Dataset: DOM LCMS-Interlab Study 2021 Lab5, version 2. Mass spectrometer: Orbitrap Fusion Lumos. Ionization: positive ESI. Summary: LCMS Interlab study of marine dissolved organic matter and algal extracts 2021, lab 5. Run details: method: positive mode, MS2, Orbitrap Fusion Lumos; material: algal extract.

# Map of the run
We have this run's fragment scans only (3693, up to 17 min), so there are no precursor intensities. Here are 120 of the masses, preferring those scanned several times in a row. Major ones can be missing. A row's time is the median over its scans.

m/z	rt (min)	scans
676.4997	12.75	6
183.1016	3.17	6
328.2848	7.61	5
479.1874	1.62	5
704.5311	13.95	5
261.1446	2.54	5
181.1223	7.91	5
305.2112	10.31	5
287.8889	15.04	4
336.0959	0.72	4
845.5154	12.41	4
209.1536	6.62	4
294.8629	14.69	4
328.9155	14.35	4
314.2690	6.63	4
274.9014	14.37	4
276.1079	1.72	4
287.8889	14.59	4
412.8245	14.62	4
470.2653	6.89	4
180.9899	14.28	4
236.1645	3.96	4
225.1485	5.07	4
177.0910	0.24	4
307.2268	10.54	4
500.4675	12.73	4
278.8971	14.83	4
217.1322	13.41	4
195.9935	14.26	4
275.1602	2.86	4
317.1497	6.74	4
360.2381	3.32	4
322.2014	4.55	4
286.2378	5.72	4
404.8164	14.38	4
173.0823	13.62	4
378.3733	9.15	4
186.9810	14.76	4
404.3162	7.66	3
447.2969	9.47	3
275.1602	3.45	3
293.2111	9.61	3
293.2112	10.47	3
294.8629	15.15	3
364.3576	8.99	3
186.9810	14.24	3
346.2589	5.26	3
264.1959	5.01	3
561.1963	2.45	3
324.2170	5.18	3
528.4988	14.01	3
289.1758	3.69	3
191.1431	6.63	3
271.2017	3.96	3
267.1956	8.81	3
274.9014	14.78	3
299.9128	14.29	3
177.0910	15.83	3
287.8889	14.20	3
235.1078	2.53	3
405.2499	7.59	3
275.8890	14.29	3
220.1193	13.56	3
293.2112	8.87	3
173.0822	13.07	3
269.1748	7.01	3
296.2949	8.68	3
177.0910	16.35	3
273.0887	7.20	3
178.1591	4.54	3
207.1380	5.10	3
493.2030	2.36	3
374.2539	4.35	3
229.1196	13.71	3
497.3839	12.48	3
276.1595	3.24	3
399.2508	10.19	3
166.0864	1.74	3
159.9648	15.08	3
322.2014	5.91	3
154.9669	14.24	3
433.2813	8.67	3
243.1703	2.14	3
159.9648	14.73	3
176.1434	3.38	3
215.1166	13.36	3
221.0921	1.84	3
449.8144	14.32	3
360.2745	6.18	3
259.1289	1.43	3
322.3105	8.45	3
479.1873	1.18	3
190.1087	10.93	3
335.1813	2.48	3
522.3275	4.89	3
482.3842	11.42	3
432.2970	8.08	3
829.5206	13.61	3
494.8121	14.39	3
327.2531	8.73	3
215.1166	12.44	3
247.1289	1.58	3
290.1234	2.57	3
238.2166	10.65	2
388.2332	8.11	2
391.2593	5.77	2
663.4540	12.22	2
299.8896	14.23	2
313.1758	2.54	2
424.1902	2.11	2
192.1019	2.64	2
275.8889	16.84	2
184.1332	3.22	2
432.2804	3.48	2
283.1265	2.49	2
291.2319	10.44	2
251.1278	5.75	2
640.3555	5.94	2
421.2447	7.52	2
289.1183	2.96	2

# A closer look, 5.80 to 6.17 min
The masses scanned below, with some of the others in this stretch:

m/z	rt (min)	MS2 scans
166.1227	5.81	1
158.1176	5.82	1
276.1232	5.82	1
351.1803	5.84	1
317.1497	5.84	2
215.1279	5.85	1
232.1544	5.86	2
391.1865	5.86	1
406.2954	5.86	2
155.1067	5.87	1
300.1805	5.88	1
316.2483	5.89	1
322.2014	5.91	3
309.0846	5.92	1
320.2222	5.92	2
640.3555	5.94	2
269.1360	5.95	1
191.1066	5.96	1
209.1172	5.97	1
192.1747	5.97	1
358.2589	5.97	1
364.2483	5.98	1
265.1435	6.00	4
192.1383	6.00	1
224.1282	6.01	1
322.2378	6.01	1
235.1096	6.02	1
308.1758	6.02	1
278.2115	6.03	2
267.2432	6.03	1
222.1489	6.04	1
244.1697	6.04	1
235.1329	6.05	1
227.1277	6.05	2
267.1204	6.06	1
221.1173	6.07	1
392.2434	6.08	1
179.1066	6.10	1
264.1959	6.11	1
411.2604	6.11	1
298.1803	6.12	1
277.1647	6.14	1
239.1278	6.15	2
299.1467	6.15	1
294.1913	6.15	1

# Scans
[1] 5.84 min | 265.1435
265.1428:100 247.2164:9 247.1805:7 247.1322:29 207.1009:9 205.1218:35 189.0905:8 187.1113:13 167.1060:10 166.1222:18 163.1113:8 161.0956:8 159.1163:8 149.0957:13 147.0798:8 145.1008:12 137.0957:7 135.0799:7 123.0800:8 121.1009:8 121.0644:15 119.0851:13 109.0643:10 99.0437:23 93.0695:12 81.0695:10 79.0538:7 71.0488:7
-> Ion formula C15H21O4+; adduct and structure open.
Annotated peaks:
  m/z 71.0488 C4H7O+
  m/z 79.0538 C6H7+
  m/z 81.0695 C6H9+
  m/z 93.0695 C7H9+
  m/z 99.0437 C5H7O2+
  m/z 109.0643 C7H9O+
  m/z 119.0851 C9H11+
  m/z 121.0644 C8H9O+
  m/z 121.1009 C9H13+
  m/z 123.0800 C8H11O+
  m/z 135.0799 C9H11O+
  m/z 137.0957 C9H13O+
  m/z 145.1008 C11H13+
  m/z 147.0798 C10H11O+
  m/z 149.0957 C10H13O+
  m/z 159.1163 C12H15+
  m/z 161.0956 C11H13O+
  m/z 163.1113 C11H15O+
  m/z 167.1060 C10H15O2+
  m/z 187.1113 C13H15O+
  m/z 189.0905 C12H13O2+
  m/z 205.1218 C13H17O2+
  m/z 207.1009 C12H15O3+
  m/z 247.1322 C15H19O3+
  m/z 265.1428 precursor

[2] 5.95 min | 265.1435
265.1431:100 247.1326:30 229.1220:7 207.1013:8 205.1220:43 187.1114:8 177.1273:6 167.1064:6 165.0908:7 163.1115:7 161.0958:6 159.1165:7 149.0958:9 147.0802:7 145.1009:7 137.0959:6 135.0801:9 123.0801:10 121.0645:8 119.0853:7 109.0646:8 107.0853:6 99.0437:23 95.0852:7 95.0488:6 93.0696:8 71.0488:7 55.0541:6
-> Ion formula C15H21O4+; adduct and structure open.
Annotated peaks:
  m/z 55.0541 C4H7+
  m/z 71.0488 C4H7O+
  m/z 93.0696 C7H9+
  m/z 95.0488 C6H7O+
  m/z 95.0852 C7H11+
  m/z 99.0437 C5H7O2+
  m/z 107.0853 C8H11+
  m/z 109.0646 C7H9O+
  m/z 119.0853 C9H11+
  m/z 121.0645 C8H9O+
  m/z 123.0801 C8H11O+
  m/z 135.0801 C9H11O+
  m/z 137.0959 C9H13O+
  m/z 145.1009 C11H13+
  m/z 147.0802 C10H11O+
  m/z 149.0958 C10H13O+
  m/z 159.1165 C12H15+
  m/z 161.0958 C11H13O+
  m/z 163.1115 C11H15O+
  m/z 165.0908 C10H13O2+
  m/z 167.1064 C10H15O2+
  m/z 177.1273 C12H17O+
  m/z 187.1114 C13H15O+
  m/z 205.1220 C13H17O2+
  m/z 207.1013 C12H15O3+
  m/z 229.1220 C15H17O2+
  m/z 247.1326 C15H19O3+
  m/z 265.1431 precursor

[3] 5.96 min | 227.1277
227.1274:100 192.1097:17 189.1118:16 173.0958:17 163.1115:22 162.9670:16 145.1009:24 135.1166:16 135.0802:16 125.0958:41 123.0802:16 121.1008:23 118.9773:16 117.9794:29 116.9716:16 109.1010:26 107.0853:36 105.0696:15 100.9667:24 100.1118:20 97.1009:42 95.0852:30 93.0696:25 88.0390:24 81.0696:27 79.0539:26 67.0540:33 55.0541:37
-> Ion C12H19O4+, likely [M+H]+ of C12H18O4; structure open.
Annotated peaks:
  m/z 55.0541 C4H7+
  m/z 67.0540 C5H7+
  m/z 79.0539 C6H7+
  m/z 81.0696 C6H9+
  m/z 93.0696 C7H9+
  m/z 95.0852 C7H11+
  m/z 97.1009 C7H13+
  m/z 105.0696 C8H9+
  m/z 107.0853 C8H11+
  m/z 109.1010 C8H13+
  m/z 121.1008 C9H13+
  m/z 123.0802 C8H11O+
  m/z 125.0958 C8H13O+
  m/z 135.0802 C9H11O+
  m/z 135.1166 C10H15+
  m/z 145.1009 C11H13+
  m/z 163.1115 C11H15O+
  m/z 173.0958 C12H13O+
  m/z 189.1118 C9H17O4+
  m/z 227.1274 precursor
Chance of each structure for C12H18O4 [M+H]+:
  C#CCOC(=O)CCCCCCCC(=O)O (in silico) 15%
  none of these 85%

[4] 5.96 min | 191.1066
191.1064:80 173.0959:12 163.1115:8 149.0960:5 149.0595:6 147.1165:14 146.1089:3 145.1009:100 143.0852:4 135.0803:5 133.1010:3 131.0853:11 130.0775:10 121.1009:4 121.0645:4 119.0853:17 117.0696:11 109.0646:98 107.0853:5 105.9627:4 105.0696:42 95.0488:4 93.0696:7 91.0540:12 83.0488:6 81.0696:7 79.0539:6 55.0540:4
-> Ion formula C12H15O2+; adduct and structure open.
Annotated peaks:
  m/z 79.0539 C6H7+
  m/z 81.0696 C6H9+
  m/z 83.0488 C5H7O+
  m/z 91.0540 C7H7+
  m/z 93.0696 C7H9+
  m/z 105.0696 C8H9+
  m/z 107.0853 C8H11+
  m/z 109.0646 C7H9O+
  m/z 117.0696 C9H9+
  m/z 119.0853 C9H11+
  m/z 121.1009 C9H13+
  m/z 131.0853 C10H11+
  m/z 135.0803 C9H11O+
  m/z 143.0852 C11H11+
  m/z 145.1009 C11H13+
  m/z 147.1165 C11H15+
  m/z 149.0595 C9H9O2+
  m/z 149.0960 C10H13O+
  m/z 163.1115 C11H15O+
  m/z 173.0959 C12H13O+
  m/z 191.1064 precursor

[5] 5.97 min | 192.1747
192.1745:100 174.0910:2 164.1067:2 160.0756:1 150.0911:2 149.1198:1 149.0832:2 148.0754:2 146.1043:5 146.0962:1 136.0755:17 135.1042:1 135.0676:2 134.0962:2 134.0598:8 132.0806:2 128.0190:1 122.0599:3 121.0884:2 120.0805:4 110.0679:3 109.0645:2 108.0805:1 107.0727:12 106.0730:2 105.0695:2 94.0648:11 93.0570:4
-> Ion formula C13H22N+; adduct and structure open.

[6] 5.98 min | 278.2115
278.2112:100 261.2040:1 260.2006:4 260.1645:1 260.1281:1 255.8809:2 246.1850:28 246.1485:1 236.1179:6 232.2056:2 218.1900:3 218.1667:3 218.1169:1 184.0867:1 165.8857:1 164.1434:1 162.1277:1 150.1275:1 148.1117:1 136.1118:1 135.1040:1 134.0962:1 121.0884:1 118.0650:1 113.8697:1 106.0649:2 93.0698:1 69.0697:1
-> Ion C17H28NO2+, likely [M+H]+ of C17H27NO2; structure open.
Annotated peaks:
  m/z 106.0649 C7H8N+
  m/z 136.1118 C9H14N+
  m/z 218.1667 C15H22O+•
  m/z 218.1900 C15H24N+
  m/z 232.2056 C16H26N+
  m/z 246.1850 C16H24NO+
  m/z 260.2006 C17H26NO+
  m/z 278.2112 precursor

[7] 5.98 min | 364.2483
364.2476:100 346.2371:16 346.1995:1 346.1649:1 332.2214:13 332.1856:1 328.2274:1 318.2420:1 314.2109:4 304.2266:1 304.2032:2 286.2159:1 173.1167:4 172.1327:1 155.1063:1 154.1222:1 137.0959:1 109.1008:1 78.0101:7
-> Ion C21H34NO4+, likely [M+H]+ of C21H33NO4; structure open.
Annotated peaks:
  m/z 109.1008 C8H13+
  m/z 137.0959 C9H13O+
  m/z 155.1063 C9H15O2+
  m/z 172.1327 C9H18NO2+
  m/z 173.1167 C9H17O3+
  m/z 286.2159 C19H28NO+
  m/z 304.2032 C19H28O3+•
  m/z 304.2266 C19H30NO2+
  m/z 314.2109 C20H28NO2+
  m/z 318.2420 C20H32NO2+
  m/z 328.2274 C21H30NO2+
  m/z 332.2214 C20H30NO3+
  m/z 346.2371 C21H32NO3+
  m/z 364.2476 precursor

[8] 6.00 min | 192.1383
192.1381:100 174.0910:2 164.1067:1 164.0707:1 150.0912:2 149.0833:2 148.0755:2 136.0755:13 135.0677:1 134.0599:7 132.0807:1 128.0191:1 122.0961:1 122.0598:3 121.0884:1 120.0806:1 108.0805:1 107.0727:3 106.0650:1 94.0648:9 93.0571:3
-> Ion C12H18NO+, likely [M+H]+ of C12H17NO; structure open.
Annotated peaks:
  m/z 93.0571 C6H7N+•
  m/z 94.0648 C6H8N+
  m/z 106.0650 C7H8N+
  m/z 107.0727 C7H9N+•
  m/z 108.0805 C7H10N+
  m/z 120.0806 C8H10N+
  m/z 122.0598 C7H8NO+
  m/z 122.0961 C8H12N+
  m/z 132.0807 C9H10N+
  m/z 134.0599 C8H8NO+
  m/z 135.0677 C8H9NO+•
  m/z 136.0755 C8H10NO+
  m/z 148.0755 C9H10NO+
  m/z 149.0833 C9H11NO+•
  m/z 150.0912 C9H12NO+
  m/z 164.1067 C10H14NO+
  m/z 192.1381 precursor

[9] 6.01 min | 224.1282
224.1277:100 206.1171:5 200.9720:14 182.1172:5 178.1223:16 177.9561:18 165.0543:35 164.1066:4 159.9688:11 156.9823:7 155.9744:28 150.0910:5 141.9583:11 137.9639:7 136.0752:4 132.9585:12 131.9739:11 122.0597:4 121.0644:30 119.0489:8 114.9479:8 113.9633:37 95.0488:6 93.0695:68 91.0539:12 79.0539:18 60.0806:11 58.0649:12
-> Ion formula C12H18NO3+; adduct and structure open.
Annotated peaks:
  m/z 58.0649 C3H8N+
  m/z 60.0806 C3H10N+
  m/z 79.0539 C6H7+
  m/z 91.0539 C7H7+
  m/z 93.0695 C7H9+
  m/z 95.0488 C6H7O+
  m/z 119.0489 C8H7O+
  m/z 121.0644 C8H9O+
  m/z 122.0597 C7H8NO+
  m/z 136.0752 C8H10NO+
  m/z 150.0910 C9H12NO+
  m/z 164.1066 C10H14NO+
  m/z 165.0543 C9H9O3+
  m/z 178.1223 C11H16NO+
  m/z 182.1172 C10H16NO2+
  m/z 206.1171 C12H16NO2+
  m/z 224.1277 precursor

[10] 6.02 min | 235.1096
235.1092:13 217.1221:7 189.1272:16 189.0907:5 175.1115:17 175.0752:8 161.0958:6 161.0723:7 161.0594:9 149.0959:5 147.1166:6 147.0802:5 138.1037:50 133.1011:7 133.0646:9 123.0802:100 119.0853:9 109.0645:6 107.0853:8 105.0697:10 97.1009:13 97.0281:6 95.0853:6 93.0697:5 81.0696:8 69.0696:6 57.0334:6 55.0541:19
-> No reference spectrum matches. Candidate ion formulas, none certain: C10H20O4P+ 0.21; C12H20KO2+ 0.09. By mass alone: 147.1166 C11H15+, 133.1011 C10H13+, 119.0853 C9H11+, 109.0645 C7H9O+, 107.0853 C8H11+, 105.0697 C8H9+, 97.1009 C7H13+, 95.0853 C7H11+, 93.0697 C7H9+, 81.0696 C6H9+, 69.0696 C5H9+, 57.0334 C3H5O+, 55.0541 C4H7+.

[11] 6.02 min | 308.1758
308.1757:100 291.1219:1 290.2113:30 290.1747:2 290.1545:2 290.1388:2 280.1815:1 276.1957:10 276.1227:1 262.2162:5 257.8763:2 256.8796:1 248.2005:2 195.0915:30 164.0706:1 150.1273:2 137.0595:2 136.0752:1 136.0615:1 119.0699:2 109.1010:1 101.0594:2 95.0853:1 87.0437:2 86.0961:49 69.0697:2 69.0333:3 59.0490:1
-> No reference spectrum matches. No formula scored well. By mass alone: 86.0961 C5H12N+, 69.0333 C4H5O+.

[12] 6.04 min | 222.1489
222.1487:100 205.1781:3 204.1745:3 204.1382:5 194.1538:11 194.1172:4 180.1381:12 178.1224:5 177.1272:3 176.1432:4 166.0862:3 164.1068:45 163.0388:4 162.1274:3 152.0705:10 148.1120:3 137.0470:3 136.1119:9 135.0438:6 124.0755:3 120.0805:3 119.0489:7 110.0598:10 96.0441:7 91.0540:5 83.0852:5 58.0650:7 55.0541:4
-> Best ion formula, uncertain: C13H20NO2+.
Annotated peaks:
  m/z 55.0541 C4H7+
  m/z 58.0650 C3H8N+
  m/z 83.0852 C6H11+
  m/z 91.0540 C7H7+
  m/z 96.0441 C5H6NO+
  m/z 110.0598 C6H8NO+
  m/z 119.0489 C8H7O+
  m/z 120.0805 C8H10N+
  m/z 124.0755 C7H10NO+
  m/z 135.0438 C8H7O2+
  m/z 136.1119 C9H14N+
  m/z 148.1120 C10H14N+
  m/z 152.0705 C8H10NO2+
  m/z 162.1274 C11H16N+
  m/z 164.1068 C10H14NO+
  m/z 166.0862 C9H12NO2+
  m/z 176.1432 C12H18N+
  m/z 177.1272 C12H17O+
  m/z 178.1224 C11H16NO+
  m/z 180.1381 C11H18NO+
  m/z 194.1172 C11H16NO2+
  m/z 194.1538 C12H20NO+
  m/z 204.1382 C13H18NO+
  m/z 222.1487 precursor

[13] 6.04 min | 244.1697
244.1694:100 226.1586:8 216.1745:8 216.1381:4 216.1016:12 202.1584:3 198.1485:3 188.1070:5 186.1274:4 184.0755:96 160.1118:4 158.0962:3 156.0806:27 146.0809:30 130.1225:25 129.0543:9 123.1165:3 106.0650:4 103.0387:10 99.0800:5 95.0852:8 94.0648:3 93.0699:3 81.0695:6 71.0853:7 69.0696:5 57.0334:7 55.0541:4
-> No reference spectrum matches. No formula scored well. By mass alone: 156.0806 C11H10N+, 99.0800 C6H11O+, 95.0852 C7H11+, 81.0695 C6H9+, 71.0853 C5H11+, 69.0696 C5H9+, 57.0334 C3H5O+.

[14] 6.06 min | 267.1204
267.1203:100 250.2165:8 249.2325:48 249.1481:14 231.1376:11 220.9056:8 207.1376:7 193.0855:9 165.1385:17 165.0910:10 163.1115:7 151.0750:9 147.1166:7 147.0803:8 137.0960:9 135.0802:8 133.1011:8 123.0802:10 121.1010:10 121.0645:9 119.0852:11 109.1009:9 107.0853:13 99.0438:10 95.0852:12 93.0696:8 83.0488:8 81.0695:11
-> Ion formula C12H20NaO5+; adduct and structure open. Another ion of the same compound would help confirm this.
Annotated peaks:
  m/z 81.0695 C6H9+
  m/z 83.0488 C5H7O+
  m/z 93.0696 C7H9+
  m/z 95.0852 C7H11+
  m/z 99.0438 C5H7O2+
  m/z 107.0853 C8H11+
  m/z 109.1009 C8H13+
  m/z 119.0852 C9H11+
  m/z 121.0645 C8H9O+
  m/z 121.1010 C9H13+
  m/z 123.0802 C8H11O+
  m/z 133.1011 C10H13+
  m/z 135.0802 C9H11O+
  m/z 137.0960 C9H13O+
  m/z 147.0803 C10H11O+
  m/z 147.1166 C11H15+
  m/z 151.0750 C9H11O2+
  m/z 163.1115 C11H15O+
  m/z 165.0910 C10H13O2+
  m/z 193.0855 C11H13O3+
  m/z 267.1203 precursor

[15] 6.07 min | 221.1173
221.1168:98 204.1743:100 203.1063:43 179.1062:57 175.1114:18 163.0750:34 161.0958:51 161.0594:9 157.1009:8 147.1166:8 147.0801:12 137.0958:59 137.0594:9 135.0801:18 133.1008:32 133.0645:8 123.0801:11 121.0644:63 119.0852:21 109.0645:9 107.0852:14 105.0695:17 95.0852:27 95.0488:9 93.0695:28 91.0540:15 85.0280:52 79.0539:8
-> Ion formula C13H17O3+; adduct and structure open.
Annotated peaks:
  m/z 79.0539 C6H7+
  m/z 85.0280 C4H5O2+
  m/z 91.0540 C7H7+
  m/z 93.0695 C7H9+
  m/z 95.0488 C6H7O+
  m/z 95.0852 C7H11+
  m/z 105.0695 C8H9+
  m/z 107.0852 C8H11+
  m/z 109.0645 C7H9O+
  m/z 119.0852 C9H11+
  m/z 121.0644 C8H9O+
  m/z 123.0801 C8H11O+
  m/z 133.0645 C9H9O+
  m/z 133.1008 C10H13+
  m/z 135.0801 C9H11O+
  m/z 137.0594 C8H9O2+
  m/z 137.0958 C9H13O+
  m/z 147.0801 C10H11O+
  m/z 147.1166 C11H15+
  m/z 157.1009 C12H13+
  m/z 161.0594 C10H9O2+
  m/z 161.0958 C11H13O+
  m/z 163.0750 C10H11O2+
  m/z 175.1114 C12H15O+
  m/z 179.1062 C11H15O2+
  m/z 203.1063 C13H15O2+
  m/z 221.1168 precursor
Chance of each structure for C13H16O3 [M+H]+:
  CC(=O)C=CC12OC1(C)C=CC(=O)C2(C)C 34%
  none of these 66%

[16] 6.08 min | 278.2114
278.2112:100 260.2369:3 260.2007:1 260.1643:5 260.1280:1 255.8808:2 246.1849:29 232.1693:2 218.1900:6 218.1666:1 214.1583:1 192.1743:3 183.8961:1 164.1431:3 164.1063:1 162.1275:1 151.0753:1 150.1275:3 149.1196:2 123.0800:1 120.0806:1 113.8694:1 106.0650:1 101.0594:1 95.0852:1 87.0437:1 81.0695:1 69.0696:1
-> Ion formula C17H28NO2+; adduct and structure open.
Annotated peaks:
  m/z 69.0696 C5H9+
  m/z 106.0650 C7H8N+
  m/z 123.0800 C8H11O+
  m/z 150.1275 C10H16N+
  m/z 151.0753 C9H11O2+
  m/z 162.1275 C11H16N+
  m/z 164.1431 C11H18N+
  m/z 192.1743 C13H22N+
  m/z 218.1900 C15H24N+
  m/z 232.1693 C15H22NO+
  m/z 246.1849 C16H24NO+
  m/z 260.2007 C17H26NO+
  m/z 278.2112 precursor

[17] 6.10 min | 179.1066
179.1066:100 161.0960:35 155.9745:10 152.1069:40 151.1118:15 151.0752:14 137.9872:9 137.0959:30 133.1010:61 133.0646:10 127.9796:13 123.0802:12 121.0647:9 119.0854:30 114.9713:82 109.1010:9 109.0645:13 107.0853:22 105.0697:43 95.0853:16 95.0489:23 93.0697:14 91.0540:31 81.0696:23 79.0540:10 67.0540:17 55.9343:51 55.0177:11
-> Ion formula C11H15O2+; adduct and structure open. Possibly formed in the source.
Annotated peaks:
  m/z 55.0177 C3H3O+
  m/z 67.0540 C5H7+
  m/z 79.0540 C6H7+
  m/z 81.0696 C6H9+
  m/z 91.0540 C7H7+
  m/z 93.0697 C7H9+
  m/z 95.0489 C6H7O+
  m/z 95.0853 C7H11+
  m/z 105.0697 C8H9+
  m/z 107.0853 C8H11+
  m/z 109.0645 C7H9O+
  m/z 109.1010 C8H13+
  m/z 119.0854 C9H11+
  m/z 121.0647 C8H9O+
  m/z 123.0802 C8H11O+
  m/z 133.0646 C9H9O+
  m/z 133.1010 C10H13+
  m/z 137.0959 C9H13O+
  m/z 151.0752 C9H11O2+
  m/z 151.1118 C10H15O+
  m/z 161.0960 C11H13O+
  m/z 179.1066 precursor

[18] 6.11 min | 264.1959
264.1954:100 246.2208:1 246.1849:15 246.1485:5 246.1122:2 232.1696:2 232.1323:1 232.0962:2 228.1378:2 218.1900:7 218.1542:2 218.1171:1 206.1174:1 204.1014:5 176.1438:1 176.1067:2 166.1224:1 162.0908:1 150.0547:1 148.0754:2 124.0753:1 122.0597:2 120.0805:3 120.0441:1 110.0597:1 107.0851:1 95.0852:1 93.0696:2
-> Ion C16H26NO2+, likely [M+H]+ of C16H25NO2; structure open.
Annotated peaks:
  m/z 93.0696 C7H9+
  m/z 95.0852 C7H11+
  m/z 107.0851 C8H11+
  m/z 110.0597 C6H8NO+
  m/z 120.0441 C7H6NO+
  m/z 120.0805 C8H10N+
  m/z 122.0597 C7H8NO+
  m/z 124.0753 C7H10NO+
  m/z 148.0754 C9H10NO+
  m/z 150.0547 C8H8NO2+
  m/z 162.0908 C10H12NO+
  m/z 166.1224 C10H16NO+
  m/z 176.1067 C11H14NO+
  m/z 176.1438 C12H18N+
  m/z 206.1174 C12H16NO2+
  m/z 218.1542 C14H20NO+
  m/z 218.1900 C15H24N+
  m/z 232.1696 C15H22NO+
  m/z 246.1849 C16H24NO+
  m/z 264.1954 precursor
Chance of each structure for C16H25NO2 [M+H]+:
  Fawcettimine, CC1CC2CC(=O)C3CCCN4CCCC23C4(O)C1 20%
  Lycodoline, CC1CC2CC(=O)C3CCCN4CCCC2(O)C34C1 14%
  CC1CC(O)C23CCCN4CCCC42C(=O)CC3C1 3%
  CC1CCC2(O)N3CCCC4C(=O)CC1C42CCC3 3%
  none of these 60%

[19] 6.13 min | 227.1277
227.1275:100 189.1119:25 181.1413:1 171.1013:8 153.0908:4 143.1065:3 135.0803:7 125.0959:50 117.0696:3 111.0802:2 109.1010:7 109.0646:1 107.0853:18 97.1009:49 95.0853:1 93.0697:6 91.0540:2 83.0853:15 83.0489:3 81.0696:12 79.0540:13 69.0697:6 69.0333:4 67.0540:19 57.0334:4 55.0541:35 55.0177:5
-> Level 3: related to the [M+H-H2O]+ ion of Azelaic acid, O=C(O)CCCCCCCC(=O)O, with +C3H4O (+56.0262 Da). That gives C12H19O4+. The formula is firmer than the structure.
Annotated peaks:
  m/z 55.0177 C3H3O+
  m/z 55.0541 C4H7+
  m/z 57.0334 C3H5O+
  m/z 67.0540 C5H7+
  m/z 69.0333 C4H5O+
  m/z 69.0697 C5H9+
  m/z 79.0540 C6H7+
  m/z 81.0696 C6H9+
  m/z 83.0489 C5H7O+
  m/z 83.0853 C6H11+
  m/z 91.0540 C7H7+
  m/z 93.0697 C7H9+
  m/z 95.0853 C7H11+
  m/z 97.1009 C7H13+
  m/z 107.0853 C8H11+
  m/z 109.0646 C7H9O+
  m/z 111.0802 C7H11O+
  m/z 125.0959 C8H13O+
  m/z 135.0803 C9H11O+
  m/z 171.1013 C9H15O3+
  m/z 227.1275 precursor

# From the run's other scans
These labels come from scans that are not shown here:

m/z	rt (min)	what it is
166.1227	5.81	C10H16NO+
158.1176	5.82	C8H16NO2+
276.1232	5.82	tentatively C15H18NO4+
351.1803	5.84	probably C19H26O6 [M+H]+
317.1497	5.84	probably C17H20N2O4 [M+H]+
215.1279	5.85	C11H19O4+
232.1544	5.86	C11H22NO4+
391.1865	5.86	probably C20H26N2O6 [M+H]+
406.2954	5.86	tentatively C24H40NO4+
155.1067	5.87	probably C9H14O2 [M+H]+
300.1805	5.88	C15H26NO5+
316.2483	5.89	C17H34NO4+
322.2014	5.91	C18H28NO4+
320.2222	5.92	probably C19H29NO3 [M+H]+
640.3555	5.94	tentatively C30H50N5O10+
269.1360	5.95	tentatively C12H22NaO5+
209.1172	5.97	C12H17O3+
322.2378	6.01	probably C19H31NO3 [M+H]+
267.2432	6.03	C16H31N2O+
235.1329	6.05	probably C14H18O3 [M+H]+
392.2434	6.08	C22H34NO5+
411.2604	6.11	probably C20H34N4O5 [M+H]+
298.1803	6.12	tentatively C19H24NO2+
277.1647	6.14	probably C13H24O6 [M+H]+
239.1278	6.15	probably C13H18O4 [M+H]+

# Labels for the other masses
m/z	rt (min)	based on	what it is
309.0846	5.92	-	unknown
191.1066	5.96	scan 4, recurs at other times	C12H15O2+ (perhaps background, or a peak's tail)
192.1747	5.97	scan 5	probably C13H22N+
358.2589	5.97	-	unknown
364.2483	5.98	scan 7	probably C21H33NO4 [M+H]+
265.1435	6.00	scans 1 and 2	C15H21O4+
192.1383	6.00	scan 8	probably C12H17NO [M+H]+
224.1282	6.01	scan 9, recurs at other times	C12H18NO3+ (perhaps background, or a peak's tail)
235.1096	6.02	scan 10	unknown
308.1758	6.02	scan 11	unknown
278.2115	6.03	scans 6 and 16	probably C17H27NO2 [M+H]+
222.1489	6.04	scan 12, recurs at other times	tentatively C13H20NO2+ (perhaps background, or a peak's tail)
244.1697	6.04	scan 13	unknown
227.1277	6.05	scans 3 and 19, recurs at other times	probably C12H18O4 [M+H]+ (perhaps background, or a peak's tail)
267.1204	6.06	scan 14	probably C12H20NaO5+
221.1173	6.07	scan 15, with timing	probably [M+H-H2O]+ of the molecule that gives 239.1278 (C13H18O4)
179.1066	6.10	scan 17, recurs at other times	C11H15O2+ (perhaps background, or a peak's tail)
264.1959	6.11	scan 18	probably C16H25NO2 [M+H]+
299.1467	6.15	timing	probably [M+Na]+ of the molecule that gives 277.1647 (C13H24O6)
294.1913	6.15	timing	probably [M+NH4]+ of the molecule that gives 277.1647 (C13H24O6)

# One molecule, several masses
- At 6.14 min, 3 masses probably come from one molecule, C13H24O6: 277.1647 [M+H]+, 299.1467 [M+Na]+ and 294.1913 [M+NH4]+.
- At 6.15 min, 2 masses probably come from one molecule, C13H18O4: 239.1278 [M+H]+ and 221.1173 [M+H-H2O]+.